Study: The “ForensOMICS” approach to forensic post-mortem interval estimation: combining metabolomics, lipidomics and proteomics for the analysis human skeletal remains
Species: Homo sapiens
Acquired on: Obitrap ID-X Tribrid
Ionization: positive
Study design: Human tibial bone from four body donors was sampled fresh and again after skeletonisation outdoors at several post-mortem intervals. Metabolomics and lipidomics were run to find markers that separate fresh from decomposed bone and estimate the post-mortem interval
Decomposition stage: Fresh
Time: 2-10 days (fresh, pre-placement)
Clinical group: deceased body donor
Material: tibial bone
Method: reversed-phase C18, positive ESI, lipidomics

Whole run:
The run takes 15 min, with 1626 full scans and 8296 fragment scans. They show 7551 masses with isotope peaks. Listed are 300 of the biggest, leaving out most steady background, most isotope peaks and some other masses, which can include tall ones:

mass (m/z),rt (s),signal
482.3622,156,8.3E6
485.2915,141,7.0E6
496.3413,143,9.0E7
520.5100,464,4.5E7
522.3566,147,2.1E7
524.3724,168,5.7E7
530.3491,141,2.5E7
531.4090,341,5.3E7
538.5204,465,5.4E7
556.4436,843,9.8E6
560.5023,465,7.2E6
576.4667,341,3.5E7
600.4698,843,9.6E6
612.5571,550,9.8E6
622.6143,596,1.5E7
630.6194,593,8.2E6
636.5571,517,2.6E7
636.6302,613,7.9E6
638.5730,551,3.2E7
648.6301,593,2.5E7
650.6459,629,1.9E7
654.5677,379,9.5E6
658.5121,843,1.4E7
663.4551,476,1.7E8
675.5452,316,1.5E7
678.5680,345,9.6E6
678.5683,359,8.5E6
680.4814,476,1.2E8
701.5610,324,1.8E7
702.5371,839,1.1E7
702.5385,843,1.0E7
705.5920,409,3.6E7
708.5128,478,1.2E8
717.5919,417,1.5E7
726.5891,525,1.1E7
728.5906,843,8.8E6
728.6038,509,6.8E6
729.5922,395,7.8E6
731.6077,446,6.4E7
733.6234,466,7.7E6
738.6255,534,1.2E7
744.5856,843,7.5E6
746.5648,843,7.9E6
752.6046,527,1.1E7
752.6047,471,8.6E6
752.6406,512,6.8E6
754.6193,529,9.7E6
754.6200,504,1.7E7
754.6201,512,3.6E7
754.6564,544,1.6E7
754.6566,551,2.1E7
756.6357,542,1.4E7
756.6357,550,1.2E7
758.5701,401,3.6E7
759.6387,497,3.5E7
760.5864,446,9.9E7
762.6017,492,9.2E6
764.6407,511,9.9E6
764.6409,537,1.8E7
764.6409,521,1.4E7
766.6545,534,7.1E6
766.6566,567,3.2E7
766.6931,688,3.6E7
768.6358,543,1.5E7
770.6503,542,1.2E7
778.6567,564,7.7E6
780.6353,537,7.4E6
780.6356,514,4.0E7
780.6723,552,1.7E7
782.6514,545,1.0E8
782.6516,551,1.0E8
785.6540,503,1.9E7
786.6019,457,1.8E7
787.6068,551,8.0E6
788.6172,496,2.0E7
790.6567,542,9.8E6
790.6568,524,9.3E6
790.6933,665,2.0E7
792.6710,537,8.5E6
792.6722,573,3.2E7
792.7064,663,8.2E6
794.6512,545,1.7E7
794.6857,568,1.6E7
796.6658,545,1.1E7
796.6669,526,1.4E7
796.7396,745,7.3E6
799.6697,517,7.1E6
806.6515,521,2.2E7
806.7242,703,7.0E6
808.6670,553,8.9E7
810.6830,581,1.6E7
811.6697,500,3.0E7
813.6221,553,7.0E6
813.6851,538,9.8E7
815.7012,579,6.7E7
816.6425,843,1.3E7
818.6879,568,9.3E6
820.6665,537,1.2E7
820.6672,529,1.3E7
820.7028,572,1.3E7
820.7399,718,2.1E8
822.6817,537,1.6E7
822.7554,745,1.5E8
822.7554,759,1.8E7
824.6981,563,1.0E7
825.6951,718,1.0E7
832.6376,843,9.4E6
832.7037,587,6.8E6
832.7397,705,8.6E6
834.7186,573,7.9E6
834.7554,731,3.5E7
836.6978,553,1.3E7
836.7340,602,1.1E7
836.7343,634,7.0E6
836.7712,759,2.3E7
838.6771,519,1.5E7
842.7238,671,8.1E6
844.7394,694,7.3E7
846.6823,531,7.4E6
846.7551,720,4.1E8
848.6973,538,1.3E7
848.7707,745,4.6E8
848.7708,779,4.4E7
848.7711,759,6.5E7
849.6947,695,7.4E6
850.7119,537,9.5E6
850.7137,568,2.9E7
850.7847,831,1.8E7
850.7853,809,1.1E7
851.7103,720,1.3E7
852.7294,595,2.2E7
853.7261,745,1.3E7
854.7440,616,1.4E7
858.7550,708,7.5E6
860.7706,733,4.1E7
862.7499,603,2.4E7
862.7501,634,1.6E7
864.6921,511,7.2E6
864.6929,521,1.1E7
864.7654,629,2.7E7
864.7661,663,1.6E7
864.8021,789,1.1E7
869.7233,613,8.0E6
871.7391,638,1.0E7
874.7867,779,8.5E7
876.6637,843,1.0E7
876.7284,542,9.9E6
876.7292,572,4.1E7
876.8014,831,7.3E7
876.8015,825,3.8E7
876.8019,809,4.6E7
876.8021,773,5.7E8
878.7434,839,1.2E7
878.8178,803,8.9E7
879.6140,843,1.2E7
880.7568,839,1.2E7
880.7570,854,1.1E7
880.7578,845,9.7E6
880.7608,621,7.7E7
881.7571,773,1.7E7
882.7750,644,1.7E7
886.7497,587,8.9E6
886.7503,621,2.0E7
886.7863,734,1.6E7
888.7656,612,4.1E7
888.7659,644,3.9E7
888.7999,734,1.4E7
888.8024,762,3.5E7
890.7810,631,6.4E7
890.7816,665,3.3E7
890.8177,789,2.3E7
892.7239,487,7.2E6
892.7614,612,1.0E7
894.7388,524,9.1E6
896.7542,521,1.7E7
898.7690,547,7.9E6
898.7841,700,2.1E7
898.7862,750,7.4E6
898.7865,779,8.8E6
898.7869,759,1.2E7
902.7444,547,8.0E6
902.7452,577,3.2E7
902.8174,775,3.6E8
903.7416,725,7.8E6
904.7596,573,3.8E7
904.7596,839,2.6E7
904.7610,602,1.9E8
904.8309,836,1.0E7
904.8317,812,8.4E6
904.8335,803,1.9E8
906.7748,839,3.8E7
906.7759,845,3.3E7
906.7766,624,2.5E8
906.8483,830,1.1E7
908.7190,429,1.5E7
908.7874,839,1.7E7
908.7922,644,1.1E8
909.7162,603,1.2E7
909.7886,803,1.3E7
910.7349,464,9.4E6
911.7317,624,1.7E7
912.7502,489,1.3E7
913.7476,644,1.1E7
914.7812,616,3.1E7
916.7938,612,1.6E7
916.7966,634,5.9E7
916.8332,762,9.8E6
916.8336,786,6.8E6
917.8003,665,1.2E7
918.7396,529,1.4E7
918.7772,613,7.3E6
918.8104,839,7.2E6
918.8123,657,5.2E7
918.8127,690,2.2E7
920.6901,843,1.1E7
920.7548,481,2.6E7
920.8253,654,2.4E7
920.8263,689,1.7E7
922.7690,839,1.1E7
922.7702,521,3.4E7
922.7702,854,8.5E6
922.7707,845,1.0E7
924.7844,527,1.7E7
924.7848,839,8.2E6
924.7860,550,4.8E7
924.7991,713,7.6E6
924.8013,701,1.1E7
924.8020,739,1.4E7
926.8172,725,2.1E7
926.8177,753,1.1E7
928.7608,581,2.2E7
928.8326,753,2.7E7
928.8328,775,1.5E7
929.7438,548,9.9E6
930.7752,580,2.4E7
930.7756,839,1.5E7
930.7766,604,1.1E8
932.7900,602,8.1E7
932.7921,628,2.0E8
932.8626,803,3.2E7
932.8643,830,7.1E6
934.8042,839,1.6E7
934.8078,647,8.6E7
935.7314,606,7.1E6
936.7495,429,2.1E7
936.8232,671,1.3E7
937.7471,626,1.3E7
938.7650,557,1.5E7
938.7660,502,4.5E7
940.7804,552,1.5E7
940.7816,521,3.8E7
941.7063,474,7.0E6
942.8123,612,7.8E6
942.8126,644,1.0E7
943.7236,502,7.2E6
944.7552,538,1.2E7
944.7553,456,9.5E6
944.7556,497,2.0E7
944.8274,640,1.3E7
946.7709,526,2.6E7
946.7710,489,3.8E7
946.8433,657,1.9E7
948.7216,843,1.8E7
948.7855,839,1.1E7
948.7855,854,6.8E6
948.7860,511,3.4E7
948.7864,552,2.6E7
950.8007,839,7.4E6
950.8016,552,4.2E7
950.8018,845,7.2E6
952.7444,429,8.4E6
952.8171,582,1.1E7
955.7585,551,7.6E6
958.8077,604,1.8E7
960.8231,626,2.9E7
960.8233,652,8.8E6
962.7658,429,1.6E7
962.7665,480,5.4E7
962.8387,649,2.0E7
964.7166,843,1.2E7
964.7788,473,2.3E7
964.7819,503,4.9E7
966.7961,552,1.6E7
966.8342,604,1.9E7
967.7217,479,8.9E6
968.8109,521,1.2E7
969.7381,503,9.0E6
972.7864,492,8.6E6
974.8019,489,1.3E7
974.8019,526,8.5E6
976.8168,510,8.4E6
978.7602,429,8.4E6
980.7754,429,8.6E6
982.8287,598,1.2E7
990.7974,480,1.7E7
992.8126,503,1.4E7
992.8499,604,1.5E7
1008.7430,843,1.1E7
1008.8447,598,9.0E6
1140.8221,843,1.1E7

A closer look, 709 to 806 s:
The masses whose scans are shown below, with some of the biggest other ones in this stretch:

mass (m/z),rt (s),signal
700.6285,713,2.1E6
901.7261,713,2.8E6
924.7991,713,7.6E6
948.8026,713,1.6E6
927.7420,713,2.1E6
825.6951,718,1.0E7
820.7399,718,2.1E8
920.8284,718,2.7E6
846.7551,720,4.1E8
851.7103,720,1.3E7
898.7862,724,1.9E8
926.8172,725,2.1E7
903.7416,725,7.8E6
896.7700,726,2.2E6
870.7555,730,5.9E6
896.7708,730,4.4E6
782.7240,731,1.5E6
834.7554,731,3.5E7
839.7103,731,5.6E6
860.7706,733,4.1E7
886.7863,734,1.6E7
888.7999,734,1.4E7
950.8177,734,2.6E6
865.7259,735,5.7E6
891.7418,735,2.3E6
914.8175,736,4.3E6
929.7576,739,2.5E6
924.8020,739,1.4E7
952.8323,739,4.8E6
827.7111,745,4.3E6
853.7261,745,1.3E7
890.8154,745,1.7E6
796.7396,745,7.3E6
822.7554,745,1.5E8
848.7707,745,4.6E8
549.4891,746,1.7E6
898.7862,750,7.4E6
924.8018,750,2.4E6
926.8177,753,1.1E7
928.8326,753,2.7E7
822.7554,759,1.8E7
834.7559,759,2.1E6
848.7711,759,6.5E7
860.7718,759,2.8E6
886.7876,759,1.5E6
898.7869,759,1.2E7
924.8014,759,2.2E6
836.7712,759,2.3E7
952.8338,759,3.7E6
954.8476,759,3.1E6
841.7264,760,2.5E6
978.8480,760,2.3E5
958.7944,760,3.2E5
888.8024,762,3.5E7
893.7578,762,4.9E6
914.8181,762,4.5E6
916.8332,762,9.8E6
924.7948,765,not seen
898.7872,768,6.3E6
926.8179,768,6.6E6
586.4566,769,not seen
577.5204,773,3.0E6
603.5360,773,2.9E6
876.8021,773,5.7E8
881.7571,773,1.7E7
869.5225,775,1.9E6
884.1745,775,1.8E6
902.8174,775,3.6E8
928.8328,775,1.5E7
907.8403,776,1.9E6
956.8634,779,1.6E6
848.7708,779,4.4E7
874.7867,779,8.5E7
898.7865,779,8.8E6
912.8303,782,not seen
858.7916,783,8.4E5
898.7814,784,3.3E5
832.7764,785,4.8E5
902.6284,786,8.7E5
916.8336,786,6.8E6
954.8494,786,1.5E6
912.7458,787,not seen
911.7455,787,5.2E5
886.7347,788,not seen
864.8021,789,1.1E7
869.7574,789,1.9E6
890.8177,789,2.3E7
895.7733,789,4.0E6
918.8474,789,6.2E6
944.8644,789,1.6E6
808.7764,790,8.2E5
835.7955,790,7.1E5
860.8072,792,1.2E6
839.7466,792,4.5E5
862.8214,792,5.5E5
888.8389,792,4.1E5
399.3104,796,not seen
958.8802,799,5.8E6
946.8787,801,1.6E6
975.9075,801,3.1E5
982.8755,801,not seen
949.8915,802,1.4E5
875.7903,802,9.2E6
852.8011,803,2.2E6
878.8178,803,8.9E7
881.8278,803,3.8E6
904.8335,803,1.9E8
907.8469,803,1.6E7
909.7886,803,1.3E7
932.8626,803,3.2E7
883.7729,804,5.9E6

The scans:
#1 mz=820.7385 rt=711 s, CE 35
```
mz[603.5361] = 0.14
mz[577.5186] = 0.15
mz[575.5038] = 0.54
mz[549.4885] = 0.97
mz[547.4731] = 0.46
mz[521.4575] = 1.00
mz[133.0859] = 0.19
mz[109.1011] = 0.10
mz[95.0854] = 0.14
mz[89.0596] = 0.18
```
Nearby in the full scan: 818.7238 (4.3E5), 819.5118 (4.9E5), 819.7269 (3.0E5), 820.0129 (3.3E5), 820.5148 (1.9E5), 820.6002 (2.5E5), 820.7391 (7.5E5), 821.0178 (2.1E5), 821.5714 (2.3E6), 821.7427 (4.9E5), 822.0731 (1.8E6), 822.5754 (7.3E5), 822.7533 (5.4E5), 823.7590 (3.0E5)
triacylglycerol; TG 48:2; C51H94O6; [M+NH4]+.
Annotated peaks:
  603.5361: C39H71O4+
  577.5186: C37H69O4+
  575.5038: C37H67O4+
  549.4885: C35H65O4+
  547.4731: C35H63O4+
  521.4575: C33H61O4+
  109.1011: C8H13+
  95.0854: C7H11+

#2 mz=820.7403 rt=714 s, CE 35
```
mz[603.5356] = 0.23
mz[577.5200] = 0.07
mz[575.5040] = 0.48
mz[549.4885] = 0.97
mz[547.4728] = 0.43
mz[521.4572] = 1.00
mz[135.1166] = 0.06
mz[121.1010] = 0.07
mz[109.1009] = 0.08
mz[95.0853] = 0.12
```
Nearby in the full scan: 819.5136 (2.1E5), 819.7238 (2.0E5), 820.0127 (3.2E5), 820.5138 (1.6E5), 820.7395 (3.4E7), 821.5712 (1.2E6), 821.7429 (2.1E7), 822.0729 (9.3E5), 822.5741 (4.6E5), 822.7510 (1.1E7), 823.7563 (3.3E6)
triacylglycerol; TG 48:2; C51H94O6; [M+NH4]+.
Annotated peaks:
  603.5356: C39H71O4+
  577.5200: C37H69O4+
  575.5040: C37H67O4+
  549.4885: C35H65O4+
  547.4728: C35H63O4+
  521.4572: C33H61O4+
  109.1009: C8H13+
  95.0853: C7H11+

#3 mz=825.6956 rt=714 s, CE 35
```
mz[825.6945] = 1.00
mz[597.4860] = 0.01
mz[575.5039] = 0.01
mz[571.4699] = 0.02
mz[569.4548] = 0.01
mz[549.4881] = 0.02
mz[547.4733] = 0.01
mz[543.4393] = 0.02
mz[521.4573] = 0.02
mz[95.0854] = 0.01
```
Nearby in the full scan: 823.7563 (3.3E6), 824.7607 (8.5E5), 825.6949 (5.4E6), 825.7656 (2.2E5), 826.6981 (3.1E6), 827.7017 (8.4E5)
Comes out with scan 1, and together they fit one molecule, C51H94O6, as [M+NH4]+ there and [M+Na]+ here. So this ion is probably C51H94NaO6+.
Annotated peaks:
  825.6945: precursor
  597.4860: C37H66NaO4+
  575.5039: C37H67O4+
  569.4548: C35H62NaO4+
  549.4881: C35H65O4+
  547.4733: C35H63O4+
  521.4573: C33H61O4+
  95.0854: C7H11+

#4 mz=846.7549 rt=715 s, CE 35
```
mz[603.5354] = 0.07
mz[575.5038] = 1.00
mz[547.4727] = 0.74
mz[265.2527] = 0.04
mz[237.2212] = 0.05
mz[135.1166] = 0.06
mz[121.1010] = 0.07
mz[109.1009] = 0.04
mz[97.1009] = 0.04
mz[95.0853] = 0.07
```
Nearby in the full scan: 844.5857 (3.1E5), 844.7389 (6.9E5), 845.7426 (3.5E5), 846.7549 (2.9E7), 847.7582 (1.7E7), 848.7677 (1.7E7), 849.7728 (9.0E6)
Lipid: TG 50:3 (C53H96O6, [M+NH4]+). Sum composition; the individual chains are not resolved.
Annotated peaks:
  603.5354: C39H71O4+
  575.5038: C37H67O4+
  547.4727: C35H63O4+
  237.2212: C16H29O+
  109.1009: C8H13+
  95.0853: C7H11+

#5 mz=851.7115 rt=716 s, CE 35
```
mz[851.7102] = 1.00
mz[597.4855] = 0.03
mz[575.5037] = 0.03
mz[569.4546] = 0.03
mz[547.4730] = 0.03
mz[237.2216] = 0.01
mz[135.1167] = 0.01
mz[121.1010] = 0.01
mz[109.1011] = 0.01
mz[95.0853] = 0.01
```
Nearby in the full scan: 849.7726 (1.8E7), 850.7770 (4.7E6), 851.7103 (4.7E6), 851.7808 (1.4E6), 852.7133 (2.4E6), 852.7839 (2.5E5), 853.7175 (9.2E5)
Comes out with scan 4, and the two masses fit one molecule, C53H96O6, as [M+NH4]+ there and [M+Na]+ here. That would make the ion C53H96NaO6+.
Annotated peaks:
  851.7102: precursor
  575.5037: C37H67O4+
  547.4730: C35H63O4+
  237.2216: C16H29O+
  109.1011: C8H13+
  95.0853: C7H11+

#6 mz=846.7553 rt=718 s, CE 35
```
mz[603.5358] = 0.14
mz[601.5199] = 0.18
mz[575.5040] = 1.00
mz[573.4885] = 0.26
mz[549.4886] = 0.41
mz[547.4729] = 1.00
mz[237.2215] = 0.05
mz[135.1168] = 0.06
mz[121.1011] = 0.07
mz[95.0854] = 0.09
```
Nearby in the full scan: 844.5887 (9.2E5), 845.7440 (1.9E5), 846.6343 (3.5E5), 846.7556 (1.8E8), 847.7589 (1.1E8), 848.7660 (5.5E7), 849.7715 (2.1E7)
Lipid: TG 50:3 (C53H96O6, [M+NH4]+). Sum composition; the individual chains are not resolved.
Annotated peaks:
  603.5358: C39H71O4+
  601.5199: C39H69O4+
  575.5040: C37H67O4+
  573.4885: C37H65O4+
  549.4886: C35H65O4+
  547.4729: C35H63O4+
  237.2215: C16H29O+
  95.0854: C7H11+

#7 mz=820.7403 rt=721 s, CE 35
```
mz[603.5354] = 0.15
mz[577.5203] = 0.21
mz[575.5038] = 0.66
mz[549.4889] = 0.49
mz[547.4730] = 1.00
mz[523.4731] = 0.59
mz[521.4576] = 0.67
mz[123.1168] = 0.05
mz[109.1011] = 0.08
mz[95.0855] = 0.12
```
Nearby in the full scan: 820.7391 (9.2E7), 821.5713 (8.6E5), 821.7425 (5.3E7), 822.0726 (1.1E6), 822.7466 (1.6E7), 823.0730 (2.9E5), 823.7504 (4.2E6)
Lipid: TG 48:2 (C51H94O6, [M+NH4]+).
Annotated peaks:
  603.5354: C39H71O4+
  577.5203: C37H69O4+
  575.5038: C37H67O4+
  549.4889: C35H65O4+
  547.4730: C35H63O4+
  523.4731: C33H63O4+
  521.4576: C33H61O4+
  123.1168: C9H15+
  109.1011: C8H13+
  95.0855: C7H11+

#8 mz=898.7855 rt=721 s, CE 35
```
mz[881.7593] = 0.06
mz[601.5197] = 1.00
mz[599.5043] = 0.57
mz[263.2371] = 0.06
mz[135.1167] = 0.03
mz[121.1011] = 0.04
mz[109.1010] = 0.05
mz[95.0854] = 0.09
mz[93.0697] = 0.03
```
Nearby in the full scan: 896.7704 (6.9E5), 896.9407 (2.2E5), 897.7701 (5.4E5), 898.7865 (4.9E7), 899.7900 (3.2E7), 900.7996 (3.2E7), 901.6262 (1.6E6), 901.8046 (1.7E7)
Lipid: TG 54:5 (C57H100O6, [M+NH4]+).
Annotated peaks:
  881.7593: C57H101O6+ (NH3 lost)
  601.5197: C39H69O4+
  599.5043: C39H67O4+
  263.2371: C18H31O+
  109.1010: C8H13+
  95.0854: C7H11+

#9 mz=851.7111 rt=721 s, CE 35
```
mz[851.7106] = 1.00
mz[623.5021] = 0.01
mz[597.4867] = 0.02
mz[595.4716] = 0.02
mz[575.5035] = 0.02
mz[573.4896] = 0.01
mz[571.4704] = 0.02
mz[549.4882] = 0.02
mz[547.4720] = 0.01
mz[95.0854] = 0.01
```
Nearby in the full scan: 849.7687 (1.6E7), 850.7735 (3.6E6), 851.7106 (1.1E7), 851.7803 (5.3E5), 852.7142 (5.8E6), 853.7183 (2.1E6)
Comes out with scan 4, and together they fit one molecule, C53H96O6, as [M+NH4]+ there and [M+Na]+ here. So this ion is probably C53H96NaO6+.
Annotated peaks:
  851.7106: precursor
  623.5021: C39H68NaO4+
  595.4716: C37H64NaO4+
  573.4896: C37H65O4+
  549.4882: C35H65O4+
  95.0854: C7H11+

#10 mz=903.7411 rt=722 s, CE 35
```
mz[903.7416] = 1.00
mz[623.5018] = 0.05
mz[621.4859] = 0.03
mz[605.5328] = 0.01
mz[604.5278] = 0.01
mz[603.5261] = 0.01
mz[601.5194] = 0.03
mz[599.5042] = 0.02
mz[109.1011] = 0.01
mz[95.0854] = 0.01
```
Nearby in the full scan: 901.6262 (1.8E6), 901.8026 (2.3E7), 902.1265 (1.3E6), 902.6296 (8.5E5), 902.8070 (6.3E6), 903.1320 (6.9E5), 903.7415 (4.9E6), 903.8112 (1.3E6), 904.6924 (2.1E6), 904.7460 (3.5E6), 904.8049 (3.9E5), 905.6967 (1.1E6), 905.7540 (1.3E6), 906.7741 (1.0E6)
Elutes with scan 8, and together they fit one molecule, C57H100O6, as [M+NH4]+ there and [M+Na]+ here. The ion is then C57H100NaO6+.
Annotated peaks:
  903.7416: precursor
  599.5042: C39H67O4+
  109.1011: C8H13+
  95.0854: C7H11+

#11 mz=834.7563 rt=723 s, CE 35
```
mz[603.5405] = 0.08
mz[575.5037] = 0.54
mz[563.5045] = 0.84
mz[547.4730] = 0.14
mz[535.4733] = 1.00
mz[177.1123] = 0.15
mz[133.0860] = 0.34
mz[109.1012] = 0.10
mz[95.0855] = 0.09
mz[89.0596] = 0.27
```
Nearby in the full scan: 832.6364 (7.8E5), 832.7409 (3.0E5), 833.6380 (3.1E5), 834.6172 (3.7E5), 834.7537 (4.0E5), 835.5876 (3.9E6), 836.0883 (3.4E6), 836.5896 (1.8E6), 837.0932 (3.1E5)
Lipid: TG 49:2 (C52H96O6, [M+NH4]+).
Annotated peaks:
  575.5037: C37H67O4+
  563.5045: C36H67O4+
  547.4730: C35H63O4+
  535.4733: C34H63O4+
  109.1012: C8H13+
  95.0855: C7H11+

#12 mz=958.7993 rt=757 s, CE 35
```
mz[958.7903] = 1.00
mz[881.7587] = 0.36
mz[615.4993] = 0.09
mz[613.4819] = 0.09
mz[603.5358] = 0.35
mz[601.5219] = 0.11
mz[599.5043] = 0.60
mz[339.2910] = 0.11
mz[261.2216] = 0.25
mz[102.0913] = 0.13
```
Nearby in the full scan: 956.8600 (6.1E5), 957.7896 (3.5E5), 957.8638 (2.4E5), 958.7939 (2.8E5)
Fragments with one fitting formula: 102.0913 C5H12NO+.

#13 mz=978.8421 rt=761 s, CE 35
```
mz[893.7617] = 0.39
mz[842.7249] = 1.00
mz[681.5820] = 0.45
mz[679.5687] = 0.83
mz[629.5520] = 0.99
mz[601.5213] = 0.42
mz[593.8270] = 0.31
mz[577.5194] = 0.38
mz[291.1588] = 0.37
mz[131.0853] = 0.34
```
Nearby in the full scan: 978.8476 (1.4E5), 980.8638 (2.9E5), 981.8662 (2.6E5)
Fragments with one fitting formula: 131.0853 C10H11+.

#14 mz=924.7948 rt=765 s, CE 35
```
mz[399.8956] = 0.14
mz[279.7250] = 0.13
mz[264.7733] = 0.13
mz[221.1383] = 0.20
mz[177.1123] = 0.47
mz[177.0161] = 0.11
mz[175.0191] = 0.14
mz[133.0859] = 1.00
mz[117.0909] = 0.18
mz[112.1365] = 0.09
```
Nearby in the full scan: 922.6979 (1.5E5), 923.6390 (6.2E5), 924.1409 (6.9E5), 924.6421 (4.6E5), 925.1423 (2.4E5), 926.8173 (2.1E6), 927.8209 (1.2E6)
Fragments with one fitting formula: 117.0909 C6H13O2+.

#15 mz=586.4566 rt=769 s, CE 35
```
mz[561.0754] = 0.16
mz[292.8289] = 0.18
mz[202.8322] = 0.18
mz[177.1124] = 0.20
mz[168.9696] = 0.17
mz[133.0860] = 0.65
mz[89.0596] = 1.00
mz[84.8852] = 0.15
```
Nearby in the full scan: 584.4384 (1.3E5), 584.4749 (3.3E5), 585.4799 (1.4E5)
Likely formula C29H60O10 ([M+NH4]+, ion C29H64NO10+). (p = 0.89).
Annotated peaks:
  177.1124: C8H17O4+
  89.0596: C4H9O2+
Ranked candidates for C29H60O10 [M+NH4]+:
  CCCCCCCCCCCOCCOCCOCCOCCOCCOCCOCCOCCOCCO 17%
  CCCCCCCCCC(C)OCCOCCOCCOCCOCCOCCOCCOCCOCCO (in silico) 5%
  none of these 78%

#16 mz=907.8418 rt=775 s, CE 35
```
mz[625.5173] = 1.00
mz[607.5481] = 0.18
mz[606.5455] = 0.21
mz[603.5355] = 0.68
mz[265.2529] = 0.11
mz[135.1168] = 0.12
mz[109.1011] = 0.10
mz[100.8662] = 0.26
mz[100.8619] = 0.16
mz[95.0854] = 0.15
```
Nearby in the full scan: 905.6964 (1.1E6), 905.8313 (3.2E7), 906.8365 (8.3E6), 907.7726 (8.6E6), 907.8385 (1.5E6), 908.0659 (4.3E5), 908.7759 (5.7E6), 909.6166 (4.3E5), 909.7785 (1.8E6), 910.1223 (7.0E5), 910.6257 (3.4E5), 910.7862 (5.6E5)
Ion formula C56H111N2O6+; adduct and structure open. This ion alone may not settle the call. (p = 0.92).
Annotated peaks:
  625.5173: C36H69N2O6+
  606.5455: C38H72NO4+
  265.2529: C18H33O+
  109.1011: C8H13+
  95.0854: C7H11+

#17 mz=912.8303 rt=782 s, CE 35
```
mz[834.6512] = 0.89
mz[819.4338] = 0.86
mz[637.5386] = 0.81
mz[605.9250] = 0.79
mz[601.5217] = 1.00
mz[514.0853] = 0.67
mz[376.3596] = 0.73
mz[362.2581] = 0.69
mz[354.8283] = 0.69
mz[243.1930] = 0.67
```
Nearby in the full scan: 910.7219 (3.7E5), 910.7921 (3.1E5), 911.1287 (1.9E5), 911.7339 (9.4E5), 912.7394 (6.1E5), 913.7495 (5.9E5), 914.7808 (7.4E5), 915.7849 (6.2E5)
Best ion formula, uncertain: C59H108NO5+. The selected precursor is its M+2 isotope peak.

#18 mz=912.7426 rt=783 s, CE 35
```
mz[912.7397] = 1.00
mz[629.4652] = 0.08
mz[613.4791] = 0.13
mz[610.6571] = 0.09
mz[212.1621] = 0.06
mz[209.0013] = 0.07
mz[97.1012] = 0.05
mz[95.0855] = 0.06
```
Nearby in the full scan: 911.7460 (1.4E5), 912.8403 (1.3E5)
Ion formula C55H103KNO6+; adduct and structure open. This ion alone may not settle the call.

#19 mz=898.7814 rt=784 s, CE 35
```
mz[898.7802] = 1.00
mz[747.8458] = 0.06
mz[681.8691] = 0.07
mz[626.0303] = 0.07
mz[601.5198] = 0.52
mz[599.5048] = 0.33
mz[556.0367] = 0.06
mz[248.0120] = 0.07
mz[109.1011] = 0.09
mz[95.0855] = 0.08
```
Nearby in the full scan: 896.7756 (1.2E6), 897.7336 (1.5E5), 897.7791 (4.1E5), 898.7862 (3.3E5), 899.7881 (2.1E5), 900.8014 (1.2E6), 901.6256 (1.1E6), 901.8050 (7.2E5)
Best ion formula, uncertain: C55H105NNaO6+. This ion alone may not settle the call.

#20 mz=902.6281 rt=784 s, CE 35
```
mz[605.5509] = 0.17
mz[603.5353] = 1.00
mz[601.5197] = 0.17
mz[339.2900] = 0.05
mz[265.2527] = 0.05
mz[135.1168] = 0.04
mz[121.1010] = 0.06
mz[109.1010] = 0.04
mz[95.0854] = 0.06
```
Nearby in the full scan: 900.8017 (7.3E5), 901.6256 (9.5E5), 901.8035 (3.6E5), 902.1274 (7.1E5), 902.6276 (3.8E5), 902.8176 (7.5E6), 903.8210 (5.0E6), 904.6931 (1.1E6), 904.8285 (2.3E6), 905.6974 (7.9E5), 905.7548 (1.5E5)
Fragments with one fitting formula: 95.0854 C7H11+. The spectrum may be mixed.

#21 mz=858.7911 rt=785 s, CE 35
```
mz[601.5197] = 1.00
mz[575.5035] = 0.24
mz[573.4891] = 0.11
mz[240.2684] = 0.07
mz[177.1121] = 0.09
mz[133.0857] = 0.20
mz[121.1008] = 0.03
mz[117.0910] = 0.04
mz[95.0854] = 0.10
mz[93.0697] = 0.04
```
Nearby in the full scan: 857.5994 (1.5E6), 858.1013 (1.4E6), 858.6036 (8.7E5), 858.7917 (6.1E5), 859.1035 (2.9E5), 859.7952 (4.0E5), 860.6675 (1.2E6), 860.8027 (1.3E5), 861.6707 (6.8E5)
Best ion formula, uncertain: C55H104NO5+. The spectrum may be mixed.
Annotated peaks:
  601.5197: C39H69O4+
  575.5035: C37H67O4+
  573.4891: C37H65O4+
  240.2684: C16H34N+
  95.0854: C7H11+

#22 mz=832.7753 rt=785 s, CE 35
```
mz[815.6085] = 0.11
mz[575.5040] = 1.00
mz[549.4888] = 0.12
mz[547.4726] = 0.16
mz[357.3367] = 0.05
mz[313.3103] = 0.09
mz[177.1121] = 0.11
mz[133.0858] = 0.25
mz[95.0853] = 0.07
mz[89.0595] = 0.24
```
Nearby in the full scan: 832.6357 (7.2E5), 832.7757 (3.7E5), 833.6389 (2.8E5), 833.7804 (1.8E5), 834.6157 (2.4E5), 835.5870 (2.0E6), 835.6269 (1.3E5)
Likely formula C53H98O5 ([M+NH4]+, ion C53H102NO5+). (p = 0.95). Likely class: Glycerolipids.
Annotated peaks:
  575.5040: C37H67O4+
  549.4888: C35H65O4+
  547.4726: C35H63O4+
  357.3367: C22H45O3+
  313.3103: C20H41O2+
  95.0853: C7H11+

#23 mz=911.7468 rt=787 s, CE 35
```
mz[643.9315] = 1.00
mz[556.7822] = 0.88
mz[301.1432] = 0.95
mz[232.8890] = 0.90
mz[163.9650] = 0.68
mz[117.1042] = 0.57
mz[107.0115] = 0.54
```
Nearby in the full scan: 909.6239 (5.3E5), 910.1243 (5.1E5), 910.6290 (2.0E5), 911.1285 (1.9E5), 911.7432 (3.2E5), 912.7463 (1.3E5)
Ion formula C56H104KO6+; adduct and structure open. This ion alone may not settle the call. Much of the strong signal is not assigned to this ion.

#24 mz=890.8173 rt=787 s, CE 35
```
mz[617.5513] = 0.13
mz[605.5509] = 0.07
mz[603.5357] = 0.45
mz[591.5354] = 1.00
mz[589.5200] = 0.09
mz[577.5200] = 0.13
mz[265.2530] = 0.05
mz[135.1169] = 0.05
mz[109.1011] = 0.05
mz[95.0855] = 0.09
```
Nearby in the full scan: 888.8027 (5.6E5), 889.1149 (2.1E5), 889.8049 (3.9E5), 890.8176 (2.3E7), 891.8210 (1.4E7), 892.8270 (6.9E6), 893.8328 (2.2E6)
Elutes with scan 23, and the two masses fit one molecule, C56H104O6, as [M+K]+ there and [M+NH4]+ here. triacylglycerol; TG 53:2; C56H104O6; [M+NH4]+.
Annotated peaks:
  617.5513: C40H73O4+
  605.5509: C39H73O4+
  603.5357: C39H71O4+
  591.5354: C38H71O4+
  589.5200: C38H69O4+
  577.5200: C37H69O4+
  265.2530: C18H33O+
  109.1011: C8H13+
  95.0855: C7H11+

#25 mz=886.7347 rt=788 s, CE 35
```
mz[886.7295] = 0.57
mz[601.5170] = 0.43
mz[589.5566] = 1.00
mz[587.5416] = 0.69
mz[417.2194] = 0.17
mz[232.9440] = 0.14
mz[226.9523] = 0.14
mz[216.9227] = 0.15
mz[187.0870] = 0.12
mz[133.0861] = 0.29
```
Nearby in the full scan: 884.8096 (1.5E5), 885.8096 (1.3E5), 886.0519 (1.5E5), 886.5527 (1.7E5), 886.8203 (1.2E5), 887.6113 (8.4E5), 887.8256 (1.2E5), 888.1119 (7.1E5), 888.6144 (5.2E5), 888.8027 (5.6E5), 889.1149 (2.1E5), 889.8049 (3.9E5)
Unassigned.

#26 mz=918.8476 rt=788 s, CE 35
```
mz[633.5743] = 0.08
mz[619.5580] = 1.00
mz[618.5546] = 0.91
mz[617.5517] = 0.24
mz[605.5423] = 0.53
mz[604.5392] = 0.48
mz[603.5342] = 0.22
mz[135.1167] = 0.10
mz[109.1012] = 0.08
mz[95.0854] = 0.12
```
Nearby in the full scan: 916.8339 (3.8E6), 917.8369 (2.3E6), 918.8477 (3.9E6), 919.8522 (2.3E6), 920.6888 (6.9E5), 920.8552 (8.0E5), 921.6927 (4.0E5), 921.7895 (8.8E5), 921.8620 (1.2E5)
Ion formula C58H112NO6+; adduct and structure open.

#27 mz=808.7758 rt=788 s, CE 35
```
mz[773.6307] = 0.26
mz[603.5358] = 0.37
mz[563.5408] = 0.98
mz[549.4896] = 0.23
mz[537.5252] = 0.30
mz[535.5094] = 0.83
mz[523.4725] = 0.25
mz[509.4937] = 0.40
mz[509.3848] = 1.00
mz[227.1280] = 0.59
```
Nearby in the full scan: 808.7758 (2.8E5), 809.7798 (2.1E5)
Best ion formula, uncertain: C51H102NO5+. (p = 0.85).
Annotated peaks:
  563.5408: C37H71O3+
  537.5252: C35H69O3+
  535.5094: C35H67O3+
  523.4725: C33H63O4+
  509.4937: C33H65O3+
  227.1280: C12H19O4+

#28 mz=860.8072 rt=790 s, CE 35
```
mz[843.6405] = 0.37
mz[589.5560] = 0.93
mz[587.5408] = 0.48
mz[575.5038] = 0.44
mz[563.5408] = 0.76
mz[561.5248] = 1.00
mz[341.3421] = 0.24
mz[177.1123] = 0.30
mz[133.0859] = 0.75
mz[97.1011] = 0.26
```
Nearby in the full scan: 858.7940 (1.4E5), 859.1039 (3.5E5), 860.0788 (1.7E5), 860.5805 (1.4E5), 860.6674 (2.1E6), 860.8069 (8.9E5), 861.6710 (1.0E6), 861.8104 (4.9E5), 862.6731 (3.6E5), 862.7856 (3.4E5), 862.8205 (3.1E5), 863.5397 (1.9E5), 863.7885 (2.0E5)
Best ion formula, uncertain: C55H106NO5+.
Annotated peaks:
  589.5560: C39H73O3+
  587.5408: C39H71O3+
  575.5038: C37H67O4+
  563.5408: C37H71O3+
  561.5248: C37H69O3+
  341.3421: C22H45O2+
  97.1011: C7H13+

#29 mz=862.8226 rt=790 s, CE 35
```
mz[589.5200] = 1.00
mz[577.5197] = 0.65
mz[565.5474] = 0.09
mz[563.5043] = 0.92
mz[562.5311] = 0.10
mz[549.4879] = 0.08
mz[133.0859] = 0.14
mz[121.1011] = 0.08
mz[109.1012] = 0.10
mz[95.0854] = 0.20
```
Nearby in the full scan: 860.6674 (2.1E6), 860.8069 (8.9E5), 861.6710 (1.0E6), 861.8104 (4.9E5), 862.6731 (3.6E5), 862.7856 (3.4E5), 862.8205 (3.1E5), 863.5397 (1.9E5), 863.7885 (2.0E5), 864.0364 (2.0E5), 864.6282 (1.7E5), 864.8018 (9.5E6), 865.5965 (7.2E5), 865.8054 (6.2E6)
Best ion formula, uncertain: C55H108NO5+. A better scan would help confirm this. (p = 0.70) The spectrum may be mixed.
Annotated peaks:
  577.5197: C37H69O4+
  563.5043: C36H67O4+
  549.4879: C35H65O4+
  109.1012: C8H13+
  95.0854: C7H11+

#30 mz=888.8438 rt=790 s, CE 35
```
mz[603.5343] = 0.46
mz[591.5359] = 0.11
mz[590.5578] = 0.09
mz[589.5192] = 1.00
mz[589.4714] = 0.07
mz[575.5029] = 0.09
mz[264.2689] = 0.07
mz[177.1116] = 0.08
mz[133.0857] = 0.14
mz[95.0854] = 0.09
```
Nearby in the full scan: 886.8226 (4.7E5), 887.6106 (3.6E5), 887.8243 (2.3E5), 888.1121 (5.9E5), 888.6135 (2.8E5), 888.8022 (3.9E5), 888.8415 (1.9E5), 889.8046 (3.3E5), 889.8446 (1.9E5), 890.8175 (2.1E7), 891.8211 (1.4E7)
Best ion formula, uncertain: C57H110NO5+. A better scan would help confirm this. (p = 0.73) The spectrum may be mixed.
Annotated peaks:
  603.5343: C39H71O4+
  591.5359: C38H71O4+
  589.5192: C38H69O4+
  575.5029: C37H67O4+
  264.2689: C18H34N+
  95.0854: C7H11+

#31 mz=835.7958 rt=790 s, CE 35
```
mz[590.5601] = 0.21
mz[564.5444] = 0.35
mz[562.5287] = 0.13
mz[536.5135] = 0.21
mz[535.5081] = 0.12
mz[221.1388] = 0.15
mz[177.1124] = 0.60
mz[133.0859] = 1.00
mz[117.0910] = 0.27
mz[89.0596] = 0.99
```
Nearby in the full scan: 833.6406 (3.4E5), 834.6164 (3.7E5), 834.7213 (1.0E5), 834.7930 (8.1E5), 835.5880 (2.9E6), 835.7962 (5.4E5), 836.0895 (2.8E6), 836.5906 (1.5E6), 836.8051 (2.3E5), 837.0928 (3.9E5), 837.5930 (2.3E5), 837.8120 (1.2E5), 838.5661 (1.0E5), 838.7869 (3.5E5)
Best ion formula, uncertain: C53H104NO5+. The spectrum may be mixed.

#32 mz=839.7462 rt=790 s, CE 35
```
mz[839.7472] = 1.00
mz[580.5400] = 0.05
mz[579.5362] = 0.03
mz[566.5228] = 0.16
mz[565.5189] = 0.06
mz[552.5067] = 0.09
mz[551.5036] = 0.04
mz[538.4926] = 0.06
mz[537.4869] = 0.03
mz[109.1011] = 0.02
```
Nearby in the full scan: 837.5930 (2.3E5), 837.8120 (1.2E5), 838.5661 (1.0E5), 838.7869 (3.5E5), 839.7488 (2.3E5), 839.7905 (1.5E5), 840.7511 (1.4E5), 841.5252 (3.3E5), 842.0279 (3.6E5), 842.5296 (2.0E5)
Best ion formula, uncertain: C53H100NaO5+. This ion alone may not settle the call.

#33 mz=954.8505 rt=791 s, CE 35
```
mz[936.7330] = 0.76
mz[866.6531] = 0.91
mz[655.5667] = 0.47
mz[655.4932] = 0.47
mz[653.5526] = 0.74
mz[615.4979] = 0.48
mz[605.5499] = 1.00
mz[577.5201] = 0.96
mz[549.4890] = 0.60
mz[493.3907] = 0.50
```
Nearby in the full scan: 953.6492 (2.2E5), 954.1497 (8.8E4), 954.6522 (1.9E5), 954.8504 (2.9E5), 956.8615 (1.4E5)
Ion formula C61H112NO6+; adduct and structure open. (p = 0.95). Likely class: Glycerolipids.
Annotated peaks:
  655.5667: C43H75O4+
  653.5526: C43H73O4+
  615.4979: C39H67O5+
  605.5499: C39H73O4+
  577.5201: C37H69O4+
  549.4890: C35H65O4+

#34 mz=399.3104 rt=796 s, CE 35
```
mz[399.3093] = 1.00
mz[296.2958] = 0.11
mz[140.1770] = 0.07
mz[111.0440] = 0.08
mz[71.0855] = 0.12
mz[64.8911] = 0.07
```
Best ion formula, uncertain: C21H44NaO5+. This ion alone may not settle the call.

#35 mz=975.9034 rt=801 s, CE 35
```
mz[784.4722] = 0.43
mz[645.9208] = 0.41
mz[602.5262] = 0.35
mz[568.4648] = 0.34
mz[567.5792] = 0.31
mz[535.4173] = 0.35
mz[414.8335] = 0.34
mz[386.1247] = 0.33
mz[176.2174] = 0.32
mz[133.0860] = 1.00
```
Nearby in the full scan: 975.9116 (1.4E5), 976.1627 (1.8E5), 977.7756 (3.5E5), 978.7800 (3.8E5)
Best ion formula, uncertain: C61H119N2O6+. This ion alone may not settle the call. The spectrum may be mixed.

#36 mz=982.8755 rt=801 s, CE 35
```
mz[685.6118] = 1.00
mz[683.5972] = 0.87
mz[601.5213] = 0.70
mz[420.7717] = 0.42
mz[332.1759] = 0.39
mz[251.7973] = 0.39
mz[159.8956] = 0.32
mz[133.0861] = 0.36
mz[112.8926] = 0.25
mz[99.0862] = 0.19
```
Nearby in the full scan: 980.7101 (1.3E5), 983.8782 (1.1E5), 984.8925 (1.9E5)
Lipid: TG 60:5 (C63H112O6, [M+NH4]+).
Annotated peaks:
  685.6118: C45H81O4+
  683.5972: C45H79O4+
  601.5213: C39H69O4+
  332.1759: C23H24O2+•

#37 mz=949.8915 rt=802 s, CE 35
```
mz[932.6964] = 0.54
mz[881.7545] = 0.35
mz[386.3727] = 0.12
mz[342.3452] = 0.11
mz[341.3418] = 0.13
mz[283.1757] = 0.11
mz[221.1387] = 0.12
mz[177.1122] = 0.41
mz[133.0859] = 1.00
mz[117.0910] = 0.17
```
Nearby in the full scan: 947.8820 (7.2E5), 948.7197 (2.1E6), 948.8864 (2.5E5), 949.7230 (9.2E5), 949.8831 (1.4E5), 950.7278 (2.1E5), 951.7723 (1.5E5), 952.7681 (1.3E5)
Ion formula C59H117N2O6+; adduct and structure open. This ion alone may not settle the call. (p = 0.90).
Annotated peaks:
  341.3418: C22H45O2+
  117.0910: C6H13O2+

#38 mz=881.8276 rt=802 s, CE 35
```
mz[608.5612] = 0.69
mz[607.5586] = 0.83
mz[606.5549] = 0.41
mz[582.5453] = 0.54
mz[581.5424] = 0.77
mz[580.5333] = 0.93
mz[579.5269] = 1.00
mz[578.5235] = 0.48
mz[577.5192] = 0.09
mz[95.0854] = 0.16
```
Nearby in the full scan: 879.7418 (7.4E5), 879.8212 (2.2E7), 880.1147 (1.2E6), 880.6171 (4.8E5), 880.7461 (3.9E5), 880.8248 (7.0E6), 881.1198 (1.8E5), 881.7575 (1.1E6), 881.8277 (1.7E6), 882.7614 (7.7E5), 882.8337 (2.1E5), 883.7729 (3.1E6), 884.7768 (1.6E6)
Ion formula C54H109N2O6+; adduct and structure open. This ion alone may not settle the call.

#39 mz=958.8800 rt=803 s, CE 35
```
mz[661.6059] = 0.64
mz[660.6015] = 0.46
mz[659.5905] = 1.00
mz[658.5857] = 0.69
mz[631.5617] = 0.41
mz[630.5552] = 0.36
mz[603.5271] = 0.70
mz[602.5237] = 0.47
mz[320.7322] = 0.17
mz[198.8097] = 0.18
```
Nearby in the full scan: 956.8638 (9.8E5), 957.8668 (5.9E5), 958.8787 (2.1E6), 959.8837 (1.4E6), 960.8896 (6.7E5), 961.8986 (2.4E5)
Ion formula C61H116NO6+; adduct and structure open.

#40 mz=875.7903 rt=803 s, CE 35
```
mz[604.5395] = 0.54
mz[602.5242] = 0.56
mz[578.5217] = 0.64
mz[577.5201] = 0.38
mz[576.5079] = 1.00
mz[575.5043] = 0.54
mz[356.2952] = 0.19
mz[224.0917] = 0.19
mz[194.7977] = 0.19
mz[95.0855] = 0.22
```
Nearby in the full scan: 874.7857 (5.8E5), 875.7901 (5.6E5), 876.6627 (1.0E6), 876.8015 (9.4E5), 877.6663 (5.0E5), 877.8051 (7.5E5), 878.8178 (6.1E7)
Ion formula C55H104NO6+; adduct and structure open. The selected precursor is its M+1 isotope peak.

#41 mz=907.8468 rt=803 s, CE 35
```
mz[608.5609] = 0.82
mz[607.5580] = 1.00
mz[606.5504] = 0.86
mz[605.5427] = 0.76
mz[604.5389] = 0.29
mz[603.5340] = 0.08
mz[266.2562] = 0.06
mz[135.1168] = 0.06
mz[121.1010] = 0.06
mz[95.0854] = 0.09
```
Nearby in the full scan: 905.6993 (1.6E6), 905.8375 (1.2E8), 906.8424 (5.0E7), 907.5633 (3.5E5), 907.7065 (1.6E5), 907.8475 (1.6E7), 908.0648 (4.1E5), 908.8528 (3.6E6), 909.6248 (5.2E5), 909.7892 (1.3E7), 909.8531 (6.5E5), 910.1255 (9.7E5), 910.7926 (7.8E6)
Ion formula C56H111N2O6+; adduct and structure open. This ion alone may not settle the call.

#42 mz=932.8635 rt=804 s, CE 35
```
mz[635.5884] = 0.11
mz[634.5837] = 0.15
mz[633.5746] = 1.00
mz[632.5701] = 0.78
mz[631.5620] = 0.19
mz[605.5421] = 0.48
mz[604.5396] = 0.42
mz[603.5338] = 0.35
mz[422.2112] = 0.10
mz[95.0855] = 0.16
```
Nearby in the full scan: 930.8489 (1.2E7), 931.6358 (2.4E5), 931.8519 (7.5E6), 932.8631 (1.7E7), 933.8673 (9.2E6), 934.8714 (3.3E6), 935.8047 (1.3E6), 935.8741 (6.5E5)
Ion formula C59H114NO6+; adduct and structure open.

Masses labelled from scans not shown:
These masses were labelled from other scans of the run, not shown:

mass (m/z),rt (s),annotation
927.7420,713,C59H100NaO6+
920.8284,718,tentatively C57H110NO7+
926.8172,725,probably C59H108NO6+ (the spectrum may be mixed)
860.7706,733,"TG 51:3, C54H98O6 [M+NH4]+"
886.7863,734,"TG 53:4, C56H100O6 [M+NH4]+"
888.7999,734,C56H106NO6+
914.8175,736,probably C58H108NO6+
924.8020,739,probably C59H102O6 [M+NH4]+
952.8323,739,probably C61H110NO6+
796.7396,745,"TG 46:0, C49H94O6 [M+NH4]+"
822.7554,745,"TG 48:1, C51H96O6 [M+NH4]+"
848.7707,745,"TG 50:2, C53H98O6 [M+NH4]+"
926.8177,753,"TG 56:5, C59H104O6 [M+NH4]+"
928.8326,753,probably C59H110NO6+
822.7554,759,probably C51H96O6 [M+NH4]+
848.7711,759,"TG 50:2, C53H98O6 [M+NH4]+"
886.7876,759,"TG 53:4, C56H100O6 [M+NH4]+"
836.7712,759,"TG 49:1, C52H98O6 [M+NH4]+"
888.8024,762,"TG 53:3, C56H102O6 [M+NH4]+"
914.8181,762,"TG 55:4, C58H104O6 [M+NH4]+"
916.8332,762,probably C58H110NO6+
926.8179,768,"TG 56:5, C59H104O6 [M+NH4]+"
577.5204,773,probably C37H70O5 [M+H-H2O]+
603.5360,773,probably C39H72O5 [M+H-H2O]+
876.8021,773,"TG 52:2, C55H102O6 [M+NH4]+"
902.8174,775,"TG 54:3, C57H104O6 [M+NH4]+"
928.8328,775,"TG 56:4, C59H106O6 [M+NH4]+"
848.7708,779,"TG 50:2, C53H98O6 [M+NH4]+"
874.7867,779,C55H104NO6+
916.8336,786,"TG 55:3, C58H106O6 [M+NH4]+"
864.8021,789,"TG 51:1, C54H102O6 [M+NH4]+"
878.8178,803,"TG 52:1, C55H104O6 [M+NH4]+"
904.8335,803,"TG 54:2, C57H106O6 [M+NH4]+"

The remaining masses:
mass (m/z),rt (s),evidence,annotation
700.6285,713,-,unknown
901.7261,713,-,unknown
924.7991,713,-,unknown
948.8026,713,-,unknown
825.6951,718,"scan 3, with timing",probably [M+Na]+ of the molecule that gives 820.7399 (TG 48:2)
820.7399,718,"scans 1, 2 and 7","TG 48:2, C51H94O6 [M+NH4]+"
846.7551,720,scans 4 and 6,"TG 50:3, C53H96O6 [M+NH4]+"
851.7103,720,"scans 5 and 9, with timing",probably [M+Na]+ of the molecule that gives 846.7551 (TG 50:3)
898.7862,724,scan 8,"TG 54:5, C57H100O6 [M+NH4]+"
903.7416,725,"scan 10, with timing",probably [M+Na]+ of the molecule that gives 898.7862 (TG 54:5)
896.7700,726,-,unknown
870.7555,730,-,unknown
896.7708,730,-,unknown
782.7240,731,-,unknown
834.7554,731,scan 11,"TG 49:2, C52H96O6 [M+NH4]+"
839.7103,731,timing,probably [M+Na]+ of the molecule that gives 834.7554 (TG 49:2)
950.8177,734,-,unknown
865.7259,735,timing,probably [M+Na]+ of the molecule that gives 860.7706 (TG 51:3)
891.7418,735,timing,probably [M+Na]+ of the molecule that gives 886.7863 (TG 53:4)
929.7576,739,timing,probably [M+Na]+ of the molecule that gives 924.8020 (C59H102O6)
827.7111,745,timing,probably [M+Na]+ of the molecule that gives 822.7554 (TG 48:1)
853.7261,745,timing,probably [M+Na]+ of the molecule that gives 848.7707 (TG 50:2)
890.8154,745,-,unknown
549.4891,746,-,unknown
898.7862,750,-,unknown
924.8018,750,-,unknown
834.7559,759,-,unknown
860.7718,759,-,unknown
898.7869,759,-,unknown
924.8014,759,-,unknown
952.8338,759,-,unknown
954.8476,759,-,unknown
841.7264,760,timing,probably [M+Na]+ of the molecule that gives 836.7712 (TG 49:1)
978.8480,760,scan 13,unknown
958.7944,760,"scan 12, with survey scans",probably an isotope peak of 957.7895
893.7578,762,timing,probably [M+Na]+ of the molecule that gives 888.8024 (TG 53:3)
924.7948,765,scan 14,unknown
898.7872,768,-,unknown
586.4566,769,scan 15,"probably C29H60O10 [M+NH4]+ (not in the survey scan, so doubtful)"
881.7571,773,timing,probably [M+Na]+ of the molecule that gives 876.8021 (TG 52:2)
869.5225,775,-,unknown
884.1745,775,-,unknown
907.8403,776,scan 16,probably C56H111N2O6+
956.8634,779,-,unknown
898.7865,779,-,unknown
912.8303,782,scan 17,"perhaps an isotope peak of C59H108NO5+ (not in the survey scan, so doubtful)"
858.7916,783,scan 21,tentatively C55H104NO5+ (the spectrum may be mixed)
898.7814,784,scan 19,tentatively C55H105NNaO6+
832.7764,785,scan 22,probably C53H98O5 [M+NH4]+
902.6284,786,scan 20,unknown
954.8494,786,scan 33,C61H112NO6+
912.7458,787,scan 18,"probably C55H103KNO6+ (not in the survey scan, so doubtful)"
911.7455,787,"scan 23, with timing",probably [M+K]+ of the molecule that gives 890.8177 (TG 53:2)
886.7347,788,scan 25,unknown
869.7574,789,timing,probably [M+Na]+ of the molecule that gives 864.8021 (TG 51:1)
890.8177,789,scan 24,"TG 53:2, C56H104O6 [M+NH4]+"
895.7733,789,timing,probably [M+Na]+ of the molecule that gives 890.8177 (TG 53:2)
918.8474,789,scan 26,probably C58H112NO6+
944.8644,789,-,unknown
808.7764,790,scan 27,tentatively C51H102NO5+
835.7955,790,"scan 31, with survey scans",probably an isotope peak of 834.7920
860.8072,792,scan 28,tentatively C55H106NO5+
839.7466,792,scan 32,tentatively C53H100NaO5+
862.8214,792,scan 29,tentatively C55H108NO5+ (the spectrum may be mixed)
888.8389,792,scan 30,tentatively C57H110NO5+ (the spectrum may be mixed)
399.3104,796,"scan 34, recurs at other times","tentatively C21H44NaO5+ (not in the survey scan, so doubtful) (perhaps background, or a peak's tail)"
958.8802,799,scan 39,probably C61H116NO6+
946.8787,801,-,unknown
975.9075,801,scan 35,tentatively C61H119N2O6+ (the spectrum may be mixed)
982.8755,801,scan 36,"TG 60:5, C63H112O6 [M+NH4]+ (not in the survey scan, so doubtful)"
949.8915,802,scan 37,probably C59H117N2O6+
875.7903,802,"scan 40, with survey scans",probably an isotope peak of 874.7867
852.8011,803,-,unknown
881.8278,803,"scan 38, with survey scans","probably an isotope peak of 878.8178, and not the ion that its scan alone suggests"
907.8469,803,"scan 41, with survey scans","probably an isotope peak of 904.8335, and not the ion that its scan alone suggests"
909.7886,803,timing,probably [M+Na]+ of the molecule that gives 904.8335 (TG 54:2)
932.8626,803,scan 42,probably C59H114NO6+
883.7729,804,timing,probably [M+Na]+ of the molecule that gives 878.8178 (TG 52:1)

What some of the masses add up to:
- At 718 s, 2 masses probably come from one molecule, TG 48:2 (C51H94O6): 820.7399 [M+NH4]+ and 825.6951 [M+Na]+.
- At 720 s, 2 masses probably come from one molecule, TG 50:3 (C53H96O6): 846.7551 [M+NH4]+ and 851.7103 [M+Na]+.
- At 724 s, 2 masses probably come from one molecule, TG 54:5 (C57H100O6): 898.7862 [M+NH4]+ and 903.7416 [M+Na]+.
- At 731 s, 2 masses probably come from one molecule, TG 49:2 (C52H96O6): 834.7554 [M+NH4]+ and 839.7103 [M+Na]+.
- At 733 s, 2 masses probably come from one molecule, TG 51:3 (C54H98O6): 860.7706 [M+NH4]+ and 865.7259 [M+Na]+.
- At 734 s, 2 masses probably come from one molecule, TG 53:4 (C56H100O6): 886.7863 [M+NH4]+ and 891.7418 [M+Na]+.
- At 739 s, 2 masses probably come from one molecule, C59H102O6: 924.8020 [M+NH4]+ and 929.7576 [M+Na]+.
- At 745 s, 2 masses probably come from one molecule, TG 50:2 (C53H98O6): 848.7707 [M+NH4]+ and 853.7261 [M+Na]+.
- At 745 s, 2 masses probably come from one molecule, TG 48:1 (C51H96O6): 822.7554 [M+NH4]+ and 827.7111 [M+Na]+.
- At 759 s, 2 masses probably come from one molecule, TG 49:1 (C52H98O6): 836.7712 [M+NH4]+ and 841.7264 [M+Na]+.
- At 762 s, 2 masses probably come from one molecule, TG 53:3 (C56H102O6): 888.8024 [M+NH4]+ and 893.7578 [M+Na]+.
- At 773 s, 2 masses probably come from one molecule, TG 52:2 (C55H102O6): 876.8021 [M+NH4]+ and 881.7571 [M+Na]+.
- At 789 s, 3 masses probably come from one molecule, TG 53:2 (C56H104O6): 890.8177 [M+NH4]+, 895.7733 [M+Na]+ and 911.7455 [M+K]+.
- At 789 s, 2 masses probably come from one molecule, TG 51:1 (C54H102O6): 864.8021 [M+NH4]+ and 869.7574 [M+Na]+.
- At 803 s, 2 masses probably come from one molecule, TG 54:2 (C57H106O6): 904.8335 [M+NH4]+ and 909.7886 [M+Na]+.
- At 803 s, 2 masses probably come from one molecule, TG 52:1 (C55H104O6): 878.8178 [M+NH4]+ and 883.7729 [M+Na]+.